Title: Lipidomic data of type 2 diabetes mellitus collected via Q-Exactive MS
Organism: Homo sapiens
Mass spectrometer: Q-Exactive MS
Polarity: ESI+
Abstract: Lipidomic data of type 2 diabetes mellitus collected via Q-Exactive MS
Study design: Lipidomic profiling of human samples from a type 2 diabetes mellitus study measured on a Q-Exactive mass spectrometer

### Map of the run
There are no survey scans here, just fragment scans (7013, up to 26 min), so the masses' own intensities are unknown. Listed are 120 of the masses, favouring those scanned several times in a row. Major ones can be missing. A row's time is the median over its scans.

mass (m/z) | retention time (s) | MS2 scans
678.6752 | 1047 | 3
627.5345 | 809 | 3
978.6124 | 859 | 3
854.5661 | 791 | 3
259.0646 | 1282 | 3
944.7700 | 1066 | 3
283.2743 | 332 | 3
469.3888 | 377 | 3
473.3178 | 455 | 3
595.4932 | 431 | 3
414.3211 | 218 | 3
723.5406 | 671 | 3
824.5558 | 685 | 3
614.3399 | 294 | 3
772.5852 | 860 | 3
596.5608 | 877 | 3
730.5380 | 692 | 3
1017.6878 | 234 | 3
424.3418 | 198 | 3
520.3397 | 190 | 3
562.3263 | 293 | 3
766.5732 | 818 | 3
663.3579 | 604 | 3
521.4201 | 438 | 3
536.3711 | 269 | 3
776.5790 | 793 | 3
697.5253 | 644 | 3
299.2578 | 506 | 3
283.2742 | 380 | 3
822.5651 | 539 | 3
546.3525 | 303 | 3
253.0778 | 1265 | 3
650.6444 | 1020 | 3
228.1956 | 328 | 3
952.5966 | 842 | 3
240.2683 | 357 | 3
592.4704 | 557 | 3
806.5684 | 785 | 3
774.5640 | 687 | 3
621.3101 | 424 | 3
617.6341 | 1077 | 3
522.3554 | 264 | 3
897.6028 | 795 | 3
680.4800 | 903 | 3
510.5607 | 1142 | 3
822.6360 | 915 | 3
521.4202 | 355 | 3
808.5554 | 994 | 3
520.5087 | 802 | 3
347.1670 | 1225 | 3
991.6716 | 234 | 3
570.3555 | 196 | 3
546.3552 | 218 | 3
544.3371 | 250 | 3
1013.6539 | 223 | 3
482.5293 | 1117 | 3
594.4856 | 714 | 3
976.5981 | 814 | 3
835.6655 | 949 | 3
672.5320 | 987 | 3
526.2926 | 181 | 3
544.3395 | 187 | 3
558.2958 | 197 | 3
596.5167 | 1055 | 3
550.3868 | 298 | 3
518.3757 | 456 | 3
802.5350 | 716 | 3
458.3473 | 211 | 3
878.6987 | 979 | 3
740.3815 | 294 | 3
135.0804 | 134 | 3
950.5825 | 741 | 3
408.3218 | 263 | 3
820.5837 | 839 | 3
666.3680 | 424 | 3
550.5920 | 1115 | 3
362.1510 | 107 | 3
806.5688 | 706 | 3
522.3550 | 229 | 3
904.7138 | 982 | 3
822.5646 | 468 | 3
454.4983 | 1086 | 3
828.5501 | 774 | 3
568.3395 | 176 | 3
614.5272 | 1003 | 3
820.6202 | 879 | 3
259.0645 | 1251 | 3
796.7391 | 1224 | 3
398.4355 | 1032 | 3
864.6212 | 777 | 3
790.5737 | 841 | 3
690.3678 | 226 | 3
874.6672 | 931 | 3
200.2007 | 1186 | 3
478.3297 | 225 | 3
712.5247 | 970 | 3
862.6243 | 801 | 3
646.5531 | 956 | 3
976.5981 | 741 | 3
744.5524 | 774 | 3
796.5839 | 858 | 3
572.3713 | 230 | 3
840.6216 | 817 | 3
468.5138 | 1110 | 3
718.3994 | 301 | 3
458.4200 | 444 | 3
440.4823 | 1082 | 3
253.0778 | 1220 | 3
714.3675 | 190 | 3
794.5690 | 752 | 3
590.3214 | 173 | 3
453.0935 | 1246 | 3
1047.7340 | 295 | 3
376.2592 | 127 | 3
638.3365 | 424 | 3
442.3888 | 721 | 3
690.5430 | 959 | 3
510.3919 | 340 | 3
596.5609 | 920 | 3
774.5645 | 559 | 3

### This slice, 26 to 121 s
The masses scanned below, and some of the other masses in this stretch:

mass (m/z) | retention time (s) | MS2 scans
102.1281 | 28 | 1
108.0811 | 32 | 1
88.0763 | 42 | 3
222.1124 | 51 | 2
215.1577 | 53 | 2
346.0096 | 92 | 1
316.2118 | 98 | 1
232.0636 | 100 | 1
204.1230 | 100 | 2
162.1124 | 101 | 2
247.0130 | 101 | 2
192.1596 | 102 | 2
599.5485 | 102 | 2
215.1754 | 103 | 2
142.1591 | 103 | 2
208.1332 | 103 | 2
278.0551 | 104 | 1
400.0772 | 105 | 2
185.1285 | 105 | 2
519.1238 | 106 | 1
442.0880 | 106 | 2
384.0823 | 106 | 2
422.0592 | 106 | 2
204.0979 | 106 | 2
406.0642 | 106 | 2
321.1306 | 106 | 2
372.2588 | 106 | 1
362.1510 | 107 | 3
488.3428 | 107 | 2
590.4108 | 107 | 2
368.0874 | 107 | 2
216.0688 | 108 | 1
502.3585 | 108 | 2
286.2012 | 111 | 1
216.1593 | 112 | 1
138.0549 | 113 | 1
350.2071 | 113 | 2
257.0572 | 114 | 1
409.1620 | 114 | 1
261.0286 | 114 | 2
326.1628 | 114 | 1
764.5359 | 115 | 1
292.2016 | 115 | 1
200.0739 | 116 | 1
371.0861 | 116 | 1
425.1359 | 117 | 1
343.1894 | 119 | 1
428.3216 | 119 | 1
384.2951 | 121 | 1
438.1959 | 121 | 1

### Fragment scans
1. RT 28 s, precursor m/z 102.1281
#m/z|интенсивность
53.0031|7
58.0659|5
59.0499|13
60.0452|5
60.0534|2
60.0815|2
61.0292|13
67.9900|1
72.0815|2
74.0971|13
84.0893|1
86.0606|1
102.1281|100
Best ion formula, uncertain: C6H16N+.

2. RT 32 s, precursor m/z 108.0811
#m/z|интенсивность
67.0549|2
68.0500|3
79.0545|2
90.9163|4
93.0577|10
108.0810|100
Likely formula C7H9N ([M+H]+, ion C7H10N+).
Possible structures for C7H9N [M+H]+ (probability): 4-Methylaniline, Cc1ccc(N)cc1 (0.14); N-Methylaniline, CNc1ccccc1 (0.11); o-Toluidine, Cc1ccccc1N (0.08); 3-ethylpyridine, CCc1cccnc1 (0.04); none of these (0.63)
Peak assignments: 67.0549: C5H7+ (C2H3N lost); 68.0500: C4H6N+ (C3H4 lost); 79.0545: C6H7+ (CH3N lost); 93.0577: C6H7N+•; 108.0810: precursor

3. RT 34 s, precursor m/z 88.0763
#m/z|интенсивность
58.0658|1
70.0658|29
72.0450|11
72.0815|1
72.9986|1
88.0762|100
Likely formula C4H9NO ([M+H]+, ion C4H10NO+).
Peak assignments: 70.0658: C4H8N+ (H2O lost); 72.0450: C3H6NO+ (CH4 lost); 88.0762: precursor

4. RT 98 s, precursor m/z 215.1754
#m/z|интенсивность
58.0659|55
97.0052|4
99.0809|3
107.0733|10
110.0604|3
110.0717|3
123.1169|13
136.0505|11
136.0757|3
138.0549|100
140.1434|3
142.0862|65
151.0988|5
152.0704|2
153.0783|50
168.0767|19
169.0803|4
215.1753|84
Composition C11H23N2O2+; not identified further. This scan alone may not settle the call.

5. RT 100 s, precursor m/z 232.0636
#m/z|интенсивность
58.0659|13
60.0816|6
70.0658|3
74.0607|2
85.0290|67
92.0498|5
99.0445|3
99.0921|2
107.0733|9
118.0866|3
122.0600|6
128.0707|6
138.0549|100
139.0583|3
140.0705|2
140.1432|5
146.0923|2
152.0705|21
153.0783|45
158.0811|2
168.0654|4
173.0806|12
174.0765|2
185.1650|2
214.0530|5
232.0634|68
[M+H]+ of C9H13NO4S; best candidate, uncertain: 3,4-dimethoxy-2-(methylsulfonylmethyl)pyridine, COc1ccnc(CS(C)(=O)=O)c1OC. Class: Pyridines and derivatives.
Possible structures for C9H13NO4S [M+H]+ (probability): 3,4-dimethoxy-2-(methylsulfonylmethyl)pyridine, COc1ccnc(CS(C)(=O)=O)c1OC (0.54); none of these (0.46)
Peak assignments: 58.0659: C3H8N+; 60.0816: C3H10N+; 85.0290: C4H5O2+; 92.0498: C6H6N+; 122.0600: C7H8NO+; 128.0707: C6H10NO2+; 138.0549: C7H8NO2+ (C2H6O2S lost); 152.0705: C8H10NO2+ (CH4O2S lost); 153.0783: C8H11NO2+•; 173.0806: C8H13O4+ (CHNS lost); 214.0530: C9H12NO3S+ (H2O lost); 232.0634: precursor

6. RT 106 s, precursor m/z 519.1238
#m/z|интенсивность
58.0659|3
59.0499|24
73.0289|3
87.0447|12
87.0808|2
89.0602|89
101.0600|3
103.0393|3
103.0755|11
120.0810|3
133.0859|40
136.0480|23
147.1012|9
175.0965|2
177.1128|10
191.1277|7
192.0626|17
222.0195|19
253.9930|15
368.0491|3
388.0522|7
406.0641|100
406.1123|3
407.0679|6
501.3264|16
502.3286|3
Small ions: 133.0859 C6H13O3+, 103.0755 C5H11O2+, 89.0602 C4H9O2+, 87.0447 C4H7O2+. Often a marker: 133.0859 (polyethylene glycol unit), 89.0602 (polyethylene glycol unit); isomers are possible. No formula scored well. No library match.

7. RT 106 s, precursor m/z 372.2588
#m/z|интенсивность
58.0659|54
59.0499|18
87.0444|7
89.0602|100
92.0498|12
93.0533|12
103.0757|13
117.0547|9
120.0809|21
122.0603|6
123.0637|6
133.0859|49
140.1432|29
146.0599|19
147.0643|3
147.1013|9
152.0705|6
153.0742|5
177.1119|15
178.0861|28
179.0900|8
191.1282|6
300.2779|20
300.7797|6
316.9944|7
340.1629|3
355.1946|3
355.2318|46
Best ion formula, uncertain: C16H38NO8+.
Peak assignments: 58.0659: C3H8N+; 59.0499: C3H7O+; 87.0444: C4H7O2+; 89.0602: C4H9O2+; 92.0498: C6H6N+; 103.0757: C5H11O2+; 117.0547: C5H9O3+; 120.0809: C8H10N+; 122.0603: C7H8NO+; 133.0859: C6H13O3+; 140.1432: C9H18N+; 146.0599: C9H8NO+; 147.1013: C7H15O3+; 152.0705: C8H10NO2+; 177.1119: C8H17O4+; 178.0861: C10H12NO2+; 191.1282: C9H19O4+

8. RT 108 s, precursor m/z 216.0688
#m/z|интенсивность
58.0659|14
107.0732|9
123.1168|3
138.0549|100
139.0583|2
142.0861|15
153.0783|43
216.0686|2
[M+H]+ of C9H13NO3S; best candidate, uncertain: 3,4-dimethoxy-2-(methylsulfinylmethyl)pyridine, COc1ccnc(CS(C)=O)c1OC. Class: Pyridines and derivatives.
Possible structures for C9H13NO3S [M+H]+ (probability): 3,4-dimethoxy-2-(methylsulfinylmethyl)pyridine, COc1ccnc(CS(C)=O)c1OC (0.59); none of these (0.41)
Peak assignments: 58.0659: C3H8N+; 138.0549: C7H8NO2+ (C2H6OS lost); 142.0861: C7H12NO2+ (C2H2OS lost); 153.0783: C8H11NO2+•; 216.0686: precursor

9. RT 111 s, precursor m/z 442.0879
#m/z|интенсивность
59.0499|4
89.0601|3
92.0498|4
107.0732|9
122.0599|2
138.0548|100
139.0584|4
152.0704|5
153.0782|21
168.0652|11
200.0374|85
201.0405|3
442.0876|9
Likely formula C18H17F2N3O6S ([M+H]+, ion C18H18F2N3O6S+).
Peak assignments: 59.0499: C3H7O+; 92.0498: C6H6N+; 138.0548: C7H8NO2+; 152.0704: C8H10NO2+; 153.0782: C8H11NO2+•; 442.0876: precursor

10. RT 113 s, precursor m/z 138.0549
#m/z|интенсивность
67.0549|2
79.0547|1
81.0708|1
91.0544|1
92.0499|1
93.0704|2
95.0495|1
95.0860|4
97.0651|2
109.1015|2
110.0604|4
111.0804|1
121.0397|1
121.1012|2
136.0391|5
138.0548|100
Composition C7H8NO2+; not identified further.

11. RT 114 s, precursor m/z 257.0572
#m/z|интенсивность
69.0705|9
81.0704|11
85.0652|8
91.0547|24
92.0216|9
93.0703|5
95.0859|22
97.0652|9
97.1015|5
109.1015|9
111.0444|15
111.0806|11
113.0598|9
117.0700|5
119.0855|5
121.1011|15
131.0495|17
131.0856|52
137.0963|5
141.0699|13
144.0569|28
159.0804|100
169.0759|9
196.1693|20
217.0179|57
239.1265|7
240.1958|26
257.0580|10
Mass differences fit H3PO4 to 159.0804. Small ions: 131.0856 C10H11+, 121.1011 C9H13+, 113.0598 C6H9O2+, 111.0806 C7H11O+, 111.0444 C6H7O2+, 109.1015 C8H13+, 97.0652 C6H9O+, 95.0859 C7H11+, 91.0547 C7H7+, 85.0652 C5H9O+, 81.0704 C6H9+, 69.0705 C5H9+. Often a marker: 91.0547 (benzyl or tropylium); isomers are possible. No formula scored well. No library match.

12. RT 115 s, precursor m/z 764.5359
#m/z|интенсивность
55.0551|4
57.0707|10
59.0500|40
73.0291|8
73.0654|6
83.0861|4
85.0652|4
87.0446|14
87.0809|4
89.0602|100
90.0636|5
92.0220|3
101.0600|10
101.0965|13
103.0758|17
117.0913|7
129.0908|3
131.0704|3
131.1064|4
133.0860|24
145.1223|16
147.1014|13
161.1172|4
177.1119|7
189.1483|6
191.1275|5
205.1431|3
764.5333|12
Small ions: 145.1223 C8H17O2+, 133.0860 C6H13O3+, 117.0913 C6H13O2+, 103.0758 C5H11O2+, 101.0965 C6H13O+, 101.0600 C5H9O2+, 89.0602 C4H9O2+, 87.0446 C4H7O2+, 73.0654 C4H9O+, 73.0291 C3H5O2+. Often a marker: 133.0860 (polyethylene glycol unit), 89.0602 (polyethylene glycol unit); isomers are possible. No formula scored well. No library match.

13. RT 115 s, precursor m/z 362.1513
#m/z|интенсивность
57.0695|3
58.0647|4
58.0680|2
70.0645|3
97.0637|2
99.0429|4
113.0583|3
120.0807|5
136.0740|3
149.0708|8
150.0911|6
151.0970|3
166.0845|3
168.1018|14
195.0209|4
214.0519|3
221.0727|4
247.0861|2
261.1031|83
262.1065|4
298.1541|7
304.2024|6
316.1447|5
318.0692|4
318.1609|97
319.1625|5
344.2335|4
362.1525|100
[M+H]+ of C18H20FN3O4, probably Levofloxacin, CC1COc2c(N3CCN(C)CC3)c(F)cc3c(=O)c(C(=O)O)cn1c23.

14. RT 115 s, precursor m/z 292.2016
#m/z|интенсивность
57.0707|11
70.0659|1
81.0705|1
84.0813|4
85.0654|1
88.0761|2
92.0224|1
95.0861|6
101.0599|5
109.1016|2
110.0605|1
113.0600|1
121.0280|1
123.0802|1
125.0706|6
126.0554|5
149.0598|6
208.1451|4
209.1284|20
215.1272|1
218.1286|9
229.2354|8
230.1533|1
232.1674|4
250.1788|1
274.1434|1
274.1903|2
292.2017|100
Likely formula C16H25N3O2 ([M+H]+, ion C16H26N3O2+). Class: Organonitrogen compounds.
Possible structures for C16H25N3O2 [M+H]+ (probability): Cc1cnc(NC(=O)C(C)(C)C)cc1NC(=O)C(C)(C)C (in silico) (0.09); Cc1cc(NC(=O)C(C)(C)C)ncc1NC(=O)C(C)(C)C (0.03); none of these (0.88)
Peak assignments: 57.0707: C4H9+; 70.0659: C4H8N+; 81.0705: C6H9+; 84.0813: C5H10N+; 85.0654: C5H9O+; 88.0761: C4H10NO+; 95.0861: C7H11+; 101.0599: C5H9O2+; 109.1016: C8H13+; 110.0605: C6H8NO+; 113.0600: C6H9O2+; 121.0280: C7H5O2+; 123.0802: C8H11O+; 125.0706: C6H9N2O+; 126.0554: C6H8NO2+; 149.0598: C9H9O2+; 208.1451: C11H18N3O+ (C5H8O lost); 209.1284: C11H17N2O2+ (C5H9N lost); 218.1286: C12H16N3O+ (C4H10O lost); 292.2017: precursor

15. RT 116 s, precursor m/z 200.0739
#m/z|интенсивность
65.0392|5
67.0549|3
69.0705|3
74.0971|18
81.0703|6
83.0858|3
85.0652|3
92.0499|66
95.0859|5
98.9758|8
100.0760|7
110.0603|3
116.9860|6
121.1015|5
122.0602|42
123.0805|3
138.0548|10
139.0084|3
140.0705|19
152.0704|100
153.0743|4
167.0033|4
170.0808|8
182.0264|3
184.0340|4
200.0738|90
[M+H]+ of C9H13NO2S, probably 3,4-dimethoxy-2-(methylsulfanylmethyl)pyridine, COc1ccnc(CSC)c1OC.
Possible structures for C9H13NO2S [M+H]+ (probability): 3,4-dimethoxy-2-(methylsulfanylmethyl)pyridine, COc1ccnc(CSC)c1OC (0.80); none of these (0.20)
Peak assignments: 65.0392: C5H5+; 81.0703: C6H9+; 92.0499: C6H6N+; 95.0859: C7H11+; 100.0760: C5H10NO+ (C4H4OS lost); 121.1015: C9H13+ (HNO2S lost); 122.0602: C7H8NO+ (C2H6OS lost); 138.0548: C7H8NO2+ from *c1nccc(OC)c1OC; 140.0705: C7H10NO2+ from *c1nccc(OC)c1OC; 152.0704: C8H10NO2+ (CH4S lost); 200.0738: precursor

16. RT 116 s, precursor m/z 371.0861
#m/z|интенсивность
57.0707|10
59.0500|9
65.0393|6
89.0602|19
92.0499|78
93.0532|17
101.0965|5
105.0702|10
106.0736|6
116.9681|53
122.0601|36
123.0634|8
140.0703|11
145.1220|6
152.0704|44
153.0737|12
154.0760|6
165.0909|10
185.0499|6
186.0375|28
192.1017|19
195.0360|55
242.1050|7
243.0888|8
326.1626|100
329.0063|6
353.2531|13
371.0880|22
Small ions: 122.0601 C7H8NO+, 105.0702 C8H9+, 101.0965 C6H13O+, 92.0499 C6H6N+, 89.0602 C4H9O2+, 65.0393 C5H5+. Often a marker: 89.0602 (polyethylene glycol unit); isomers are possible. No formula scored well. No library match.

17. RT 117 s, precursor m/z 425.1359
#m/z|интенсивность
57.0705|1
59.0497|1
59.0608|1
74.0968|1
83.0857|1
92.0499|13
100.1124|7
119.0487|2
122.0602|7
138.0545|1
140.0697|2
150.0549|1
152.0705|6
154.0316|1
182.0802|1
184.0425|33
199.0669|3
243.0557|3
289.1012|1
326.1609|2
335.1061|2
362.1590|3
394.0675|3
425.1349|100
Composition C22H26KO6+; not identified further. Another ion of the same compound would help confirm this.

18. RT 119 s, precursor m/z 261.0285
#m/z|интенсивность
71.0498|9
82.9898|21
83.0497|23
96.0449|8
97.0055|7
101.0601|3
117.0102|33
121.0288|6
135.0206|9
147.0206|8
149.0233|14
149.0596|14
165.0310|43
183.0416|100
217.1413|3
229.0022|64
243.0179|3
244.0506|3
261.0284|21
Reads as calcium adduct ion (CaC8H13O7+).

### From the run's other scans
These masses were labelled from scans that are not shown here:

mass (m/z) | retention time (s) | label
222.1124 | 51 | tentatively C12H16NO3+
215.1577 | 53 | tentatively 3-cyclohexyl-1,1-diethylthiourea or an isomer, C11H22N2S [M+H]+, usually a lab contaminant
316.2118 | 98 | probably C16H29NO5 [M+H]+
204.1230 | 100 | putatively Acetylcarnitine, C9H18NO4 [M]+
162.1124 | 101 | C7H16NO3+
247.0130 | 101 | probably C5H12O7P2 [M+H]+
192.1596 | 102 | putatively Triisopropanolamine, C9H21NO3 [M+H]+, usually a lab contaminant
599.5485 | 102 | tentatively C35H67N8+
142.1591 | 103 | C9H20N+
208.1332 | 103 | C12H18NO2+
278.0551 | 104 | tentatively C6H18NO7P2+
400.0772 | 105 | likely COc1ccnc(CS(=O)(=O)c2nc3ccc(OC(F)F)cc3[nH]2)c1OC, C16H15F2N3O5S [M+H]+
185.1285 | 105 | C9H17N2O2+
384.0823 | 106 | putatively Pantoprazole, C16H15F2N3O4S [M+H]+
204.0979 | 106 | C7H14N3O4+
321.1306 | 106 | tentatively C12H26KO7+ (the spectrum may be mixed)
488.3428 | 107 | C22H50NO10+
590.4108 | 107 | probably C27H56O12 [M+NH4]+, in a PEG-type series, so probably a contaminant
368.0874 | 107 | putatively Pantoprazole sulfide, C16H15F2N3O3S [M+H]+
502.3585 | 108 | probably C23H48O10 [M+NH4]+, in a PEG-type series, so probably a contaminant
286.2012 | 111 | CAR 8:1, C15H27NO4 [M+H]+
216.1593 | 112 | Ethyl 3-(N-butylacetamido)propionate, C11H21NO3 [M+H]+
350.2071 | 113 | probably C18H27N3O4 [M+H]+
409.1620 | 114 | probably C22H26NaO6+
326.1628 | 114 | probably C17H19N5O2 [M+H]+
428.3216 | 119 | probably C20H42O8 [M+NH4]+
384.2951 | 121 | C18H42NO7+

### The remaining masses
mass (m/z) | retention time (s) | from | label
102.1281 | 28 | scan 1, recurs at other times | tentatively C6H16N+ (perhaps background, or a peak's tail)
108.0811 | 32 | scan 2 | probably C7H9N [M+H]+
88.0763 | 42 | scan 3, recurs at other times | probably C4H9NO [M+H]+ (perhaps background, or a peak's tail)
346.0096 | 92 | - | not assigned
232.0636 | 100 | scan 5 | tentatively 3,4-dimethoxy-2-(methylsulfonylmethyl)pyridine, C9H13NO4S [M+H]+
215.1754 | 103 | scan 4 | probably C11H23N2O2+
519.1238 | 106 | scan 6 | not assigned
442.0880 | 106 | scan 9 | probably C18H17F2N3O6S [M+H]+
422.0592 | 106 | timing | probably [M+Na]+ of the molecule that gives 400.0772 (C16H15F2N3O5S)
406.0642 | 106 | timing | probably [M+Na]+ of the molecule that gives 384.0823 (putatively Pantoprazole)
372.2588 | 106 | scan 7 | tentatively C16H38NO8+
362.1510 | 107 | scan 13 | likely Levofloxacin, C18H20FN3O4 [M+H]+
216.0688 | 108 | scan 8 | tentatively 3,4-dimethoxy-2-(methylsulfinylmethyl)pyridine, C9H13NO3S [M+H]+
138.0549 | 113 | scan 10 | probably C7H8NO2+
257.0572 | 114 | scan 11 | not assigned
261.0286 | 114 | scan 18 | probably a calcium adduct ion
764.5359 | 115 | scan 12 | not assigned
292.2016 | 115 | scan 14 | probably C16H25N3O2 [M+H]+
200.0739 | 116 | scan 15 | likely 3,4-dimethoxy-2-(methylsulfanylmethyl)pyridine, C9H13NO2S [M+H]+
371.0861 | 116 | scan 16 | not assigned
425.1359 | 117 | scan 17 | probably C22H26KO6+
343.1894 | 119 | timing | probably [M+NH4]+ of the molecule that gives 326.1628 (C17H19N5O2)
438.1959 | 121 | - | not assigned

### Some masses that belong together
- At 105 s, 2 masses probably come from one molecule, likely COc1ccnc(CS(=O)(=O)c2nc3ccc(OC(F)F)cc3[nH]2)c1OC (C16H15F2N3O5S): 400.0772 [M+H]+ and 422.0592 [M+Na]+.
- At 106 s, 2 masses probably come from one molecule, putatively Pantoprazole (C16H15F2N3O4S): 384.0823 [M+H]+ and 406.0642 [M+Na]+.
- At 114 s, 2 masses probably come from one molecule, C17H19N5O2: 326.1628 [M+H]+ and 343.1894 [M+NH4]+.